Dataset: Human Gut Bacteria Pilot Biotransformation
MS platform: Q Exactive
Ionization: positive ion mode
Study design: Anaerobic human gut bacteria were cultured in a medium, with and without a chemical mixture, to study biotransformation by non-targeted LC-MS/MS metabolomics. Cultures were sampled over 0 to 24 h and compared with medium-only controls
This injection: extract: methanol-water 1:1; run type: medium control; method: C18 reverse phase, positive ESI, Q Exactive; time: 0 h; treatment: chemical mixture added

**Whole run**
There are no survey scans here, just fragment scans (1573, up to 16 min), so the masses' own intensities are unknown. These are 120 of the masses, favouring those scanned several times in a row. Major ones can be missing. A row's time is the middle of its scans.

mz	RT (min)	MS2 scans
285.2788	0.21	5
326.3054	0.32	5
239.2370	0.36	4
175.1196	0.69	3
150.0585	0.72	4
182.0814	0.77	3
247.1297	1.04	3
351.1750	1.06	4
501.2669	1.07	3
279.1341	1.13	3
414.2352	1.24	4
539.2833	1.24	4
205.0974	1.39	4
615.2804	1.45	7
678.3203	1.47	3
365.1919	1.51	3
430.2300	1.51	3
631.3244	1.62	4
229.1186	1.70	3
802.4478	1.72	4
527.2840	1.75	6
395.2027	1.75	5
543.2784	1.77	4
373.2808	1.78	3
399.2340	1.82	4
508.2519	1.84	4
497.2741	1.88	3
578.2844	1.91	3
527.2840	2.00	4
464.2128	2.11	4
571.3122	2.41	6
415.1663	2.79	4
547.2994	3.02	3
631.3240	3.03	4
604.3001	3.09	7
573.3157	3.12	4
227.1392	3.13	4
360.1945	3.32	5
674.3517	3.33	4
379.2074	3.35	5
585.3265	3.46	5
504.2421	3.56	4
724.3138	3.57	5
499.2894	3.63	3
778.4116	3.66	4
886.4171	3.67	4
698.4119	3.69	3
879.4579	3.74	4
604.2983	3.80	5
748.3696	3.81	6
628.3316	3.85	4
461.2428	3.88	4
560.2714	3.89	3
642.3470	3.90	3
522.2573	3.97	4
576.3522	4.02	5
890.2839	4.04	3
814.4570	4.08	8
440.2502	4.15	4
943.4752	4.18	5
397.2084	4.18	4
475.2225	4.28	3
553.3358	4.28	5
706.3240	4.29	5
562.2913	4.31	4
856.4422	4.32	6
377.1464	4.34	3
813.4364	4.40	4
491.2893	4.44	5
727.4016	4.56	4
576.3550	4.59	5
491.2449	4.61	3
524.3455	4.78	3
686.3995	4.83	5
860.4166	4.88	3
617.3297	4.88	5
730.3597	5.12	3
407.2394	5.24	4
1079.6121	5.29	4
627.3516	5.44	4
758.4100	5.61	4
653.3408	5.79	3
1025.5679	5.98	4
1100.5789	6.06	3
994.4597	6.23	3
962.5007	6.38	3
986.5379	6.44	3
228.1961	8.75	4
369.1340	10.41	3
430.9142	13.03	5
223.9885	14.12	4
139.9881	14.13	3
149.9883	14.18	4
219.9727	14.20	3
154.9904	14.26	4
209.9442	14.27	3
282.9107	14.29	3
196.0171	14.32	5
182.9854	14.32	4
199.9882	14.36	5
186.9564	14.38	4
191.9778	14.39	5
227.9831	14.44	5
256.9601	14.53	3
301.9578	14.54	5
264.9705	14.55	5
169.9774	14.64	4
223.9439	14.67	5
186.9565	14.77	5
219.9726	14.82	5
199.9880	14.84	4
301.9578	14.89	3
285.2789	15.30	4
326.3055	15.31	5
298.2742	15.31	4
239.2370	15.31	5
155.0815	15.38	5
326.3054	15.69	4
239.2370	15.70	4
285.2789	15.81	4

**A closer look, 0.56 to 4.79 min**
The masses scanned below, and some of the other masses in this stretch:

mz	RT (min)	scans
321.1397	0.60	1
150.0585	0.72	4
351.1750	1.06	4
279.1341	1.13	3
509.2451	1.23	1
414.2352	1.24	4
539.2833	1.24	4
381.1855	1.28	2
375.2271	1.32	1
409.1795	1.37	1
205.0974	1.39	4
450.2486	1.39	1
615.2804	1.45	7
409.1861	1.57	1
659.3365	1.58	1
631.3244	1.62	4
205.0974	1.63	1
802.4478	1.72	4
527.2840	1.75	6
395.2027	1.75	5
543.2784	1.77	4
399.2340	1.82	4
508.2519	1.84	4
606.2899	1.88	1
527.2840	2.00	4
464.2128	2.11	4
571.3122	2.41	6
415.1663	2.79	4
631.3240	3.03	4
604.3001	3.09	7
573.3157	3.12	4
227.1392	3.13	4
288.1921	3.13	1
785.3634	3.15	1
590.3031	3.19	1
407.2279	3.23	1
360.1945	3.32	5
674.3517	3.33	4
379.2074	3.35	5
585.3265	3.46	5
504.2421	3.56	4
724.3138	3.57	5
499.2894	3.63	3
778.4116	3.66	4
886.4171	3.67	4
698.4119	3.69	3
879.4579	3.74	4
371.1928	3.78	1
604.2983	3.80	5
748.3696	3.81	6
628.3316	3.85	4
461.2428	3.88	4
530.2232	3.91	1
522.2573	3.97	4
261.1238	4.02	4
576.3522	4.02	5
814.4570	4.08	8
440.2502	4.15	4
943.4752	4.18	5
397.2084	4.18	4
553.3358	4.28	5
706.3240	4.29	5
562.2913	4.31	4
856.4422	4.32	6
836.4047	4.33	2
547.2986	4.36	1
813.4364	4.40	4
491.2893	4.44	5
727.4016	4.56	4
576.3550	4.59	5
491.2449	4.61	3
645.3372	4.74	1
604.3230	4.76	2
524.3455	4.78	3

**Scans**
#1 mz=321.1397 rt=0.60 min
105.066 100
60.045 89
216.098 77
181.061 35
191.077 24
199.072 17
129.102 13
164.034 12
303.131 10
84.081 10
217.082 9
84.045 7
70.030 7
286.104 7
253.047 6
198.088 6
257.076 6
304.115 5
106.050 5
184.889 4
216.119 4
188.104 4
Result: Tentatively Ser-Gln-Ser, NC(=O)CCC(NC(=O)C(N)CO)C(=O)NC(CO)C(=O)O or a related isomer (C11H20N4O7, [M+H]+). Estimated probability 0.51.
Peaks:
- 60.045 = C2H6NO+
- 70.030 = C3H4NO+
- 84.045 = C4H6NO+
- 84.081 = C5H10N+
- 105.066 = C3H9N2O2+
- 106.050 = C3H8NO3+
- 129.102 = C6H13N2O+
- 164.034 = C8H6NO3+
- 181.061 = C8H9N2O3+
- 188.104 = C7H14N3O3+
- 191.077 = C5H11N4O4+
- 198.088 = C8H12N3O3+
- 199.072 = C8H11N2O4+
- 216.098 = C8H14N3O4+
- 217.082 = C8H13N2O5+
- 286.104 = C11H16N3O6+ (H2O + NH3 lost)
- 303.131 = C11H19N4O6+ (H2O lost)
- 304.115 = C11H18N3O7+ (NH3 lost)
Chance of each structure for C11H20N4O7 [M+H]+:
- 0.41 Ser-Gln-Ser, NC(=O)CCC(NC(=O)C(N)CO)C(=O)NC(CO)C(=O)O
- 0.59 not listed

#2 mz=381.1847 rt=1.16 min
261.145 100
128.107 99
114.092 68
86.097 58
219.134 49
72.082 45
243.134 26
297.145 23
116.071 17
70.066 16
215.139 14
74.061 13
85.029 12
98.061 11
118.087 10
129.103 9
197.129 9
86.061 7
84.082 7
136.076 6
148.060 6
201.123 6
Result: Fragments with one fitting formula: 136.076 C8H10NO+, 129.103 C6H13N2O+, 128.107 C7H14NO+, 118.087 C5H12NO2+, 116.071 C5H10NO2+, 114.092 C6H12NO+, 98.061 C5H8NO+, 86.097 C5H12N+, 85.029 C4H5O2+.

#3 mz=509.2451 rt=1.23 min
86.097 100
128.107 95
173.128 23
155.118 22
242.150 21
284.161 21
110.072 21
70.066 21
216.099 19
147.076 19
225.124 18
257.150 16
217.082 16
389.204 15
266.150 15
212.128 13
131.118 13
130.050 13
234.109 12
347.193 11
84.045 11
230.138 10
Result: C20H37N4O11+; most likely C20H36N4O11 as [M+H]+. No structure assigned. Estimated probability 0.77.
Peaks:
- 70.066 = C4H8N+
- 84.045 = C4H6NO+
- 86.097 = C5H12N+
- 110.072 = C5H8N3+
- 128.107 = C7H14NO+
- 130.050 = C5H8NO3+
- 131.118 = C6H15N2O+
- 147.076 = C5H11N2O3+
- 155.118 = C8H15N2O+
- 173.128 = C8H17N2O2+
- 212.128 = C11H18NO3+
- 216.099 = C8H14N3O4+
- 217.082 = C8H13N2O5+
- 225.124 = C11H17N2O3+
- 230.138 = C11H20NO4+
- 234.109 = C8H16N3O5+
- 242.150 = C11H20N3O3+
- 257.150 = C12H21N2O4+
- 266.150 = C13H20N3O3+
- 284.161 = C13H22N3O4+
- 347.193 = C14H27N4O6+
- 389.204 = C16H29N4O7+

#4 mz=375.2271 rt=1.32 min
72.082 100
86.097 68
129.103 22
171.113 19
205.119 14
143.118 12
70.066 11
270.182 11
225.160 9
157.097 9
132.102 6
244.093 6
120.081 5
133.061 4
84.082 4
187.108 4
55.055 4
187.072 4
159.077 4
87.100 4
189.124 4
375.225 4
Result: Fragments with one fitting formula: 171.113 C8H15N2O2+, 157.097 C7H13N2O2+, 143.118 C7H15N2O+, 132.102 C6H14NO2+, 129.103 C6H13N2O+, 86.097 C5H12N+.

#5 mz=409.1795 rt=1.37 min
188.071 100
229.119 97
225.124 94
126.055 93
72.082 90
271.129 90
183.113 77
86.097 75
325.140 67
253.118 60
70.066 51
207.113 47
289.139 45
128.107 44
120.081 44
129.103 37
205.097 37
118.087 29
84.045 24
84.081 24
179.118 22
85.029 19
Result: Tentative composition C19H26N3O7+. The selected precursor is its M+1 isotope peak. Estimated probability 0.59.

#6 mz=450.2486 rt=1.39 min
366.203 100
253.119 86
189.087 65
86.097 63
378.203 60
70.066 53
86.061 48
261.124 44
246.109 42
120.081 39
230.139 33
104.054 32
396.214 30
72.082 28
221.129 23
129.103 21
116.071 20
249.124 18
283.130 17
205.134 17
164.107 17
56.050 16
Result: Likely magnesium adduct ion: MgC18H39N4O5Cl+. Estimated probability 0.74.

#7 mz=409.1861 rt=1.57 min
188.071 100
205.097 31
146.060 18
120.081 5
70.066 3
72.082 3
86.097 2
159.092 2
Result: The ion is C22H25N4O4+. Estimated probability 0.99. Class: Indoles and derivatives.
Peaks:
- 120.081 = C8H10N+
- 146.060 = C9H8NO+
- 188.071 = C11H10NO2+
- 205.097 = C11H13N2O2+

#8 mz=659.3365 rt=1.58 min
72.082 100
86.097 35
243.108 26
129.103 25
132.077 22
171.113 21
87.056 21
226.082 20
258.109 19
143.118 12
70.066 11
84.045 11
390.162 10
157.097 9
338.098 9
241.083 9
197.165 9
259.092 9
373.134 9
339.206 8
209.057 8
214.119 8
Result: C27H47N8O11+; most likely C27H46N8O11 as [M+H]+. No structure assigned. Estimated probability 0.97. Class: Polypeptides.
Peaks:
- 70.066 = C4H8N+
- 72.082 = C4H10N+
- 84.045 = C4H6NO+
- 86.097 = C5H12N+
- 87.056 = C3H7N2O+
- 129.103 = C6H13N2O+
- 132.077 = C4H10N3O2+
- 143.118 = C7H15N2O+
- 157.097 = C7H13N2O2+
- 171.113 = C8H15N2O2+
- 197.165 = C11H21N2O+
- 214.119 = C9H16N3O3+
- 226.082 = C9H12N3O4+
- 243.108 = C8H19O8+
- 258.109 = C10H16N3O5+
- 390.162 = C14H24N5O8+

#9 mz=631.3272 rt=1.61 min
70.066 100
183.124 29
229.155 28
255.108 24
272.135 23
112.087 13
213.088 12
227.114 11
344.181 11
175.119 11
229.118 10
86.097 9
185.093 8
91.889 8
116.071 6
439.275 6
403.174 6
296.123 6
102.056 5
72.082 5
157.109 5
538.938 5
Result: Fragments with one fitting formula: 157.109 C6H13N4O+, 116.071 C5H10NO2+, 112.087 C5H10N3+.

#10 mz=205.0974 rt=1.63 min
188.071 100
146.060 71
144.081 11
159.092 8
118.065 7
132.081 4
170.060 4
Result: Tryptophan, C11H12N2O2, [M+H]+, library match (level 2). SMILES NC(Cc1c[nH]c2ccccc12)C(=O)O Ambiguous: O=C(O)CNCc1c[nH]c2ccccc12 fits too.
Peaks:
- 118.065 = C8H8N+ (C3H5NO2 lost)
- 132.081 = C9H10N+ (C2H3NO2 lost)
- 144.081 = C10H10N+ (CH3NO2 lost)
- 146.060 = C9H8NO+ (C2H5NO lost)
- 159.092 = C10H11N2+ (CH2O2 lost)
- 170.060 = C11H8NO+ (H2O + NH3 lost)
- 188.071 = C11H10NO2+ (NH3 lost)

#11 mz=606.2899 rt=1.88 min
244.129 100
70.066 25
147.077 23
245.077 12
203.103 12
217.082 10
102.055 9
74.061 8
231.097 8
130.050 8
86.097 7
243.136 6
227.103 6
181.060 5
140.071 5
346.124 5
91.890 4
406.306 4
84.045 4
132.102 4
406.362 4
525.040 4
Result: Fragments with one fitting formula: 147.077 C5H11N2O3+, 130.050 C5H8NO3+, 102.055 C4H8NO2+, 86.097 C5H12N+.

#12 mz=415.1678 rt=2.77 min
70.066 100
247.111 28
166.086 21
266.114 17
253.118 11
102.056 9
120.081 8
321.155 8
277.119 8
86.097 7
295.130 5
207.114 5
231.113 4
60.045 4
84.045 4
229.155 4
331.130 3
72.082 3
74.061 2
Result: Fragments with one fitting formula: 120.081 C8H10N+, 102.056 C4H8NO2+, 86.097 C5H12N+.

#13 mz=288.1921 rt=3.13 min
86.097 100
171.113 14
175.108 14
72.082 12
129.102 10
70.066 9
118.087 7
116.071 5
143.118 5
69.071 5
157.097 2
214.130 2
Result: Tentatively Ile-Gly-Val, CCC(C)C(N)C(=O)NCC(=O)NC(C(=O)O)C(C)C or a related isomer (C13H25N3O4, [M+H]+). Estimated probability 0.57. Class: Polypeptides.
Peaks:
- 69.071 = C5H9+
- 70.066 = C4H8N+
- 72.082 = C4H10N+
- 86.097 = C5H12N+
- 116.071 = C5H10NO2+
- 118.087 = C5H12NO2+
- 129.102 = C6H13N2O+
- 143.118 = C7H15N2O+
- 171.113 = C8H15N2O2+
- 175.108 = C7H15N2O3+

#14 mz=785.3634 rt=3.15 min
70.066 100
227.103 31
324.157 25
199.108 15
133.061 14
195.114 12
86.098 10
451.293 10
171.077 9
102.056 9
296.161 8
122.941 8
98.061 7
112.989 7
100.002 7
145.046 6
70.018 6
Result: Fragments with one fitting formula: 171.077 C7H11N2O3+, 98.061 C5H8NO+.

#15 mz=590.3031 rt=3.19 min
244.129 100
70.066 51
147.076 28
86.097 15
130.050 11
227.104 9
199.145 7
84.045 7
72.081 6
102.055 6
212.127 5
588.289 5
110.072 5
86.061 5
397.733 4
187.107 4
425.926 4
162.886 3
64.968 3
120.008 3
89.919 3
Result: C25H44N5O11+; most likely C25H43N5O11 as [M+H]+. No structure assigned. Estimated probability 0.72.
Peaks:
- 70.066 = C4H8N+
- 72.081 = C4H10N+
- 84.045 = C4H6NO+
- 86.061 = C4H8NO+
- 86.097 = C5H12N+
- 102.055 = C4H8NO2+
- 110.072 = C5H8N3+
- 130.050 = C5H8NO3+
- 147.076 = C5H11N2O3+
- 199.145 = C10H19N2O2+
- 227.104 = C10H15N2O4+
- 244.129 = C10H18N3O4+

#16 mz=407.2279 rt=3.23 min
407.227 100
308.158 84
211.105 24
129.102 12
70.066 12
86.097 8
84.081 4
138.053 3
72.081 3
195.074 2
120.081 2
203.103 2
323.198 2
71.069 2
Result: C18H32N4NaO5+; most likely C18H32N4O5 as [M+Na]+. No structure assigned. Estimated probability 0.96. Class: Polypeptides.
Peaks:
- 70.066 = C4H8N+
- 84.081 = C5H10N+
- 86.097 = C5H12N+
- 129.102 = C6H13N2O+
- 211.105 = C8H16N2NaO3+
- 308.158 = C13H23N3NaO4+ (C5H9NO lost)
- 407.227 = C18H32N4NaO5+ precursor
Chance of each structure for C18H32N4O5 [M+Na]+:
- 0.12 CCC(C)C(N)C(=O)NCC(=O)N1CCCC1C(=O)NC(C(=O)O)C(C)C (in silico)
- 0.12 CC(C)CC(N)C(=O)NCC(=O)N1CCCC1C(=O)NC(C(=O)O)C(C)C (in silico)
- 0.76 not listed

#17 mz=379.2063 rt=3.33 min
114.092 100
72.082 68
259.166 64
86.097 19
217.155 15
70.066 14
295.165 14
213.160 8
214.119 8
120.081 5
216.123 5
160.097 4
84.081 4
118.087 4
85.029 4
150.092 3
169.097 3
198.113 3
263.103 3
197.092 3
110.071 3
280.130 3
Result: C16H31N2O8+; most likely C16H30N2O8 as [M+H]+. No structure assigned. Estimated probability 0.97. Class: Carboxylic acids and derivatives.
Peaks:
- 70.066 = C4H8N+
- 72.082 = C4H10N+
- 84.081 = C5H10N+
- 86.097 = C5H12N+
- 114.092 = C6H12NO+
- 118.087 = C5H12NO2+
- 120.081 = C8H10N+
- 160.097 = C7H14NO3+
- 213.160 = C11H21N2O2+
- 216.123 = C10H18NO4+
- 217.155 = C10H21N2O3+
- 259.166 = C12H23N2O4+
- 295.165 = C15H23N2O4+

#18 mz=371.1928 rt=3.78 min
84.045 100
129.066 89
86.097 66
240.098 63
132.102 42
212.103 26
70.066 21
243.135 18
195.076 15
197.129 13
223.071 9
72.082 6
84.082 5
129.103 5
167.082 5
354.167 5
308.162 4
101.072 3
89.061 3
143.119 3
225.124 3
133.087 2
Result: C16H27N4O6+; most likely C16H26N4O6 as [M+H]+. No structure assigned. Estimated probability 0.82.
Peaks:
- 70.066 = C4H8N+
- 72.082 = C4H10N+
- 84.045 = C4H6NO+
- 84.082 = C5H10N+
- 86.097 = C5H12N+
- 129.066 = C5H9N2O2+
- 129.103 = C6H13N2O+
- 132.102 = C6H14NO2+
- 167.082 = C8H11N2O2+
- 195.076 = C9H11N2O3+
- 197.129 = C10H17N2O2+
- 212.103 = C9H14N3O3+
- 223.071 = C10H11N2O4+
- 240.098 = C10H14N3O4+
- 243.135 = C11H19N2O4+
- 354.167 = C16H24N3O6+ (NH3 lost)
Chance of each structure for C16H26N4O6 [M+H]+:
- 0.09 CC(C)CC(NC(=O)C(CCC(N)=O)NC(=O)C1CCC(=O)N1)C(=O)O (in silico)
- 0.03 CCC(C)C(NC(=O)C(CCC(N)=O)NC(=O)C1CCC(=O)N1)C(=O)O (in silico)
- 0.88 not listed

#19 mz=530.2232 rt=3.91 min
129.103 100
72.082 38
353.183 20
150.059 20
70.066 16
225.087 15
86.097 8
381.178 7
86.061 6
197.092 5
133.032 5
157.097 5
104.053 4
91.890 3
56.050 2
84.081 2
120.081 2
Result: The ion is C23H33N5NaO8+. Another ion of the same compound would help confirm this. Estimated probability 0.91.
Peaks:
- 70.066 = C4H8N+
- 72.082 = C4H10N+
- 86.061 = C4H8NO+
- 86.097 = C5H12N+
- 129.103 = C6H13N2O+
- 157.097 = C7H13N2O2+
- 197.092 = C9H13N2O3+
- 225.087 = C10H13N2O4+
- 353.183 = C16H25N4O5+

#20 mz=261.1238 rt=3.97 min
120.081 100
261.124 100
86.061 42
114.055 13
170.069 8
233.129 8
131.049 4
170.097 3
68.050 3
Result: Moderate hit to cyclo(-L-Phe-D-6-Hyp), O=C1C(Cc2ccccc2)NC(=O)C2(O)CCCN12; C14H16N2O3 as [M+H]+. The formula is firmer than the structure. The spectrum does not separate it from cyclo(Phe-4-Hyp) (O=C1NC(Cc2ccccc2)C(=O)N2CC(O)CC12). Compound class: Carboxylic acids and derivatives.
Peaks:
- 68.050 = C4H6N+
- 86.061 = C4H8NO+
- 114.055 = C5H8NO2+
- 120.081 = C8H10N+
- 131.049 = C9H7O+
- 170.097 = C12H12N+ (C2H5NO3 lost)
- 261.124 = C14H17N2O3+ precursor

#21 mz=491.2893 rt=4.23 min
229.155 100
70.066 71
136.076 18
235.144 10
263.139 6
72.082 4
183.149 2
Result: The ion is C25H39N4O6+. Estimated probability 0.99.
Peaks:
- 70.066 = C4H8N+
- 72.082 = C4H10N+
- 136.076 = C8H10NO+
- 229.155 = C11H21N2O3+
- 235.144 = C13H19N2O2+
- 263.139 = C14H19N2O3+

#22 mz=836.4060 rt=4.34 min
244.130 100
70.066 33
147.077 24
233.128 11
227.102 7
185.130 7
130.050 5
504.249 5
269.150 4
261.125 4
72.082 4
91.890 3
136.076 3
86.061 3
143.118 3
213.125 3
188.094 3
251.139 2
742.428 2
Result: Fragments with one fitting formula: 147.077 C5H11N2O3+, 130.050 C5H8NO3+.

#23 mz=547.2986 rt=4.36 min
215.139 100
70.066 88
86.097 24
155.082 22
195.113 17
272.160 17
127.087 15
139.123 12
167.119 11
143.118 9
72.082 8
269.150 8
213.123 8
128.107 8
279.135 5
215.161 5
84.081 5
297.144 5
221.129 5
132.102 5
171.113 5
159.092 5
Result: Fragments with one fitting formula: 167.119 C9H15N2O+, 155.082 C7H11N2O2+, 143.118 C7H15N2O+, 139.123 C8H15N2+, 128.107 C7H14NO+, 127.087 C6H11N2O+, 86.097 C5H12N+, 84.081 C5H10N+.

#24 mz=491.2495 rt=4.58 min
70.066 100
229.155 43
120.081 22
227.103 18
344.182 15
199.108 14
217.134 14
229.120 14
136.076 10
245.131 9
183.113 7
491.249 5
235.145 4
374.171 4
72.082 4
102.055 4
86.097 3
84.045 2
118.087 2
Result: C24H35N4O7+; most likely C24H34N4O7 as [M+H]+. No structure assigned. Estimated probability 0.89. Class: Polypeptides. A better scan would help confirm this.
Peaks:
- 70.066 = C4H8N+
- 120.081 = C8H10N+
- 136.076 = C8H10NO+
- 183.113 = C9H15N2O2+
- 199.108 = C9H15N2O3+
- 217.134 = C13H17N2O+
- 227.103 = C10H15N2O4+
- 229.120 = C10H17N2O4+
- 229.155 = C11H21N2O3+
- 235.145 = C13H19N2O2+
- 344.182 = C15H26N3O6+
- 491.249 = C24H35N4O7+ precursor
Chance of each structure for C24H34N4O7 [M+H]+:
- 0.18 CC(C)C(NC(=O)C(CCC(=O)O)NC(=O)C1CCCN1C(=O)C(N)Cc1ccccc1)C(=O)O (in silico)
- 0.82 not listed

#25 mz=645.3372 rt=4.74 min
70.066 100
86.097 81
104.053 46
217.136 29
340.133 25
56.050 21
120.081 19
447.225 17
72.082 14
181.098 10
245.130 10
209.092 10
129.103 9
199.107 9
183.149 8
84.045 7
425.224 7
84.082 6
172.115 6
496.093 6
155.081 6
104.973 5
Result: Fragments with one fitting formula: 129.103 C6H13N2O+, 120.081 C8H10N+.

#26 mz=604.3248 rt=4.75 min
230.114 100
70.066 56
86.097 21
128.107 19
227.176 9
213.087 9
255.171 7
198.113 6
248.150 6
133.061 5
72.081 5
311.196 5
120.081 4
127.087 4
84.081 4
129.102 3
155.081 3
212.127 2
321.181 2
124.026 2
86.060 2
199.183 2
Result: Fragments with one fitting formula: 128.107 C7H14NO+, 86.097 C5H12N+.

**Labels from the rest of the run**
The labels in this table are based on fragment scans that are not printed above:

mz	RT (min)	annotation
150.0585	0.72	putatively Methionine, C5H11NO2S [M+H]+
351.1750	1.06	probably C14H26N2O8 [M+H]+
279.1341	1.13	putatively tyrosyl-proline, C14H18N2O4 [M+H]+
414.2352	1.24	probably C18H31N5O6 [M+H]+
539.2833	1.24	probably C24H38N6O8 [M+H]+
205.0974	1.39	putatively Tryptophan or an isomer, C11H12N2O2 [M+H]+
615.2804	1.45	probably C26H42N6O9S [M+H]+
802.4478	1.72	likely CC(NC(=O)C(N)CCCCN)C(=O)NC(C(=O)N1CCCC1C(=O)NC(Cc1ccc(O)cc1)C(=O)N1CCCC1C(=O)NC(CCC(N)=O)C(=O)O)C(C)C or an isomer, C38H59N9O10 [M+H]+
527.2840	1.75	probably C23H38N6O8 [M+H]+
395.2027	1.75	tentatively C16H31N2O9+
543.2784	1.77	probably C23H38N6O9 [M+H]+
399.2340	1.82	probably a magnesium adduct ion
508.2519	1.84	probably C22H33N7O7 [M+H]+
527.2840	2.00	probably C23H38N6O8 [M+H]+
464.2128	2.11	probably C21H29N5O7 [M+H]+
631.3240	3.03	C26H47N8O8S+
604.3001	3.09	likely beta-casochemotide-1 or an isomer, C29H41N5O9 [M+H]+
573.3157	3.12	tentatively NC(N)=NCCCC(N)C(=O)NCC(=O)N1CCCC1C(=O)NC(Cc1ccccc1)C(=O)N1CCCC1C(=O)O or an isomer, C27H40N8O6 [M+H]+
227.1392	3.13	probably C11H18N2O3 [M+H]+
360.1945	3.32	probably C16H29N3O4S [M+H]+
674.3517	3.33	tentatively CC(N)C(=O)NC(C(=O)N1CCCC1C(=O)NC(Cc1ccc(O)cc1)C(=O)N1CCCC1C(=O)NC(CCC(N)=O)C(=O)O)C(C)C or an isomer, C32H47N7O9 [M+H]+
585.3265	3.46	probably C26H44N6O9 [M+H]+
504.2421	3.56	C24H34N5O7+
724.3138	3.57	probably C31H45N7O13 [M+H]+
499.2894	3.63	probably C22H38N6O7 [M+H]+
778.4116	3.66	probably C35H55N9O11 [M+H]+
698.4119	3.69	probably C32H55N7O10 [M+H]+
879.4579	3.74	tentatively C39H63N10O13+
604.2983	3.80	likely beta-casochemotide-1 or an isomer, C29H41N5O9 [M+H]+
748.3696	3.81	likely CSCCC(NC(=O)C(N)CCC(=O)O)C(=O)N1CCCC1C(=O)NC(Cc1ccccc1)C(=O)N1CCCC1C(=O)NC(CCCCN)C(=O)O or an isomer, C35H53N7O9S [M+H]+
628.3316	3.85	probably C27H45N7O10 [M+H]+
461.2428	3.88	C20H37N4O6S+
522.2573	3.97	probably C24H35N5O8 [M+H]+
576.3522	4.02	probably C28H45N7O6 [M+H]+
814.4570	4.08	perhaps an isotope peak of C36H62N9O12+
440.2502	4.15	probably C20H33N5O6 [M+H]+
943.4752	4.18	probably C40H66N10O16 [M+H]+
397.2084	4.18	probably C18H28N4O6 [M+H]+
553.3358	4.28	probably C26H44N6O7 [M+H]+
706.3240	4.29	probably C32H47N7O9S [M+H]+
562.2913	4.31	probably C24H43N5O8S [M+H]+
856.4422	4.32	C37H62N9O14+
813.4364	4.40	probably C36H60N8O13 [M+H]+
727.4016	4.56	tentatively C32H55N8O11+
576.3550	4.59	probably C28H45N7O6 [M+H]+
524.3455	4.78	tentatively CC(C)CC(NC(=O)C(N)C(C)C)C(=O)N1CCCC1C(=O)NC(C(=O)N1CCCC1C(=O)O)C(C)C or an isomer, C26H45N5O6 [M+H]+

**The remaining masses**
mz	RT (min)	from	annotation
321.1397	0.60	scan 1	tentatively Ser-Gln-Ser or an isomer, C11H20N4O7 [M+H]+
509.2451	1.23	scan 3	probably C20H36N4O11 [M+H]+
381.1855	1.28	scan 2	unassigned
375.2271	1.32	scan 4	unassigned
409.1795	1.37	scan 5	perhaps an isotope peak of C19H26N3O7+
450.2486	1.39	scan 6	probably a magnesium adduct ion
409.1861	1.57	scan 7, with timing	probably [2M+H]+ of the molecule that gives 205.0974 (putatively Tryptophan or an isomer)
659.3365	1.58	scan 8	probably C27H46N8O11 [M+H]+
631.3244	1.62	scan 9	unassigned
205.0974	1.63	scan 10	putatively Tryptophan or an isomer, C11H12N2O2 [M+H]+
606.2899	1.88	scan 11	unassigned
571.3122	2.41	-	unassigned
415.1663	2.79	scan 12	unassigned
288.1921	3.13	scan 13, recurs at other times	tentatively Ile-Gly-Val or an isomer, C13H25N3O4 [M+H]+ (perhaps background, or a peak's tail)
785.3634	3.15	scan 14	unassigned
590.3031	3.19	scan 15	probably C25H43N5O11 [M+H]+
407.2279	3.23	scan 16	probably C18H32N4O5 [M+Na]+
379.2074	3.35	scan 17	probably C16H30N2O8 [M+H]+
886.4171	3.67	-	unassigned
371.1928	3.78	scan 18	probably C16H26N4O6 [M+H]+
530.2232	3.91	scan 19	probably C23H33N5NaO8+
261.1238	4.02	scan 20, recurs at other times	tentatively cyclo(-L-Phe-D-6-Hyp) or an isomer, C14H16N2O3 [M+H]+ (perhaps background, or a peak's tail)
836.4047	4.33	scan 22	unassigned
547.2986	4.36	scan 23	unassigned
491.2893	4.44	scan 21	C25H39N4O6+
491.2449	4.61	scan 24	probably C24H34N4O7 [M+H]+
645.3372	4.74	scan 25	unassigned
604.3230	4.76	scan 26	unassigned

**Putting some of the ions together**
- At 1.63 min, 2 masses probably come from one molecule, putatively Tryptophan or an isomer (C11H12N2O2): 205.0974 [M+H]+ and 409.1861 [2M+H]+.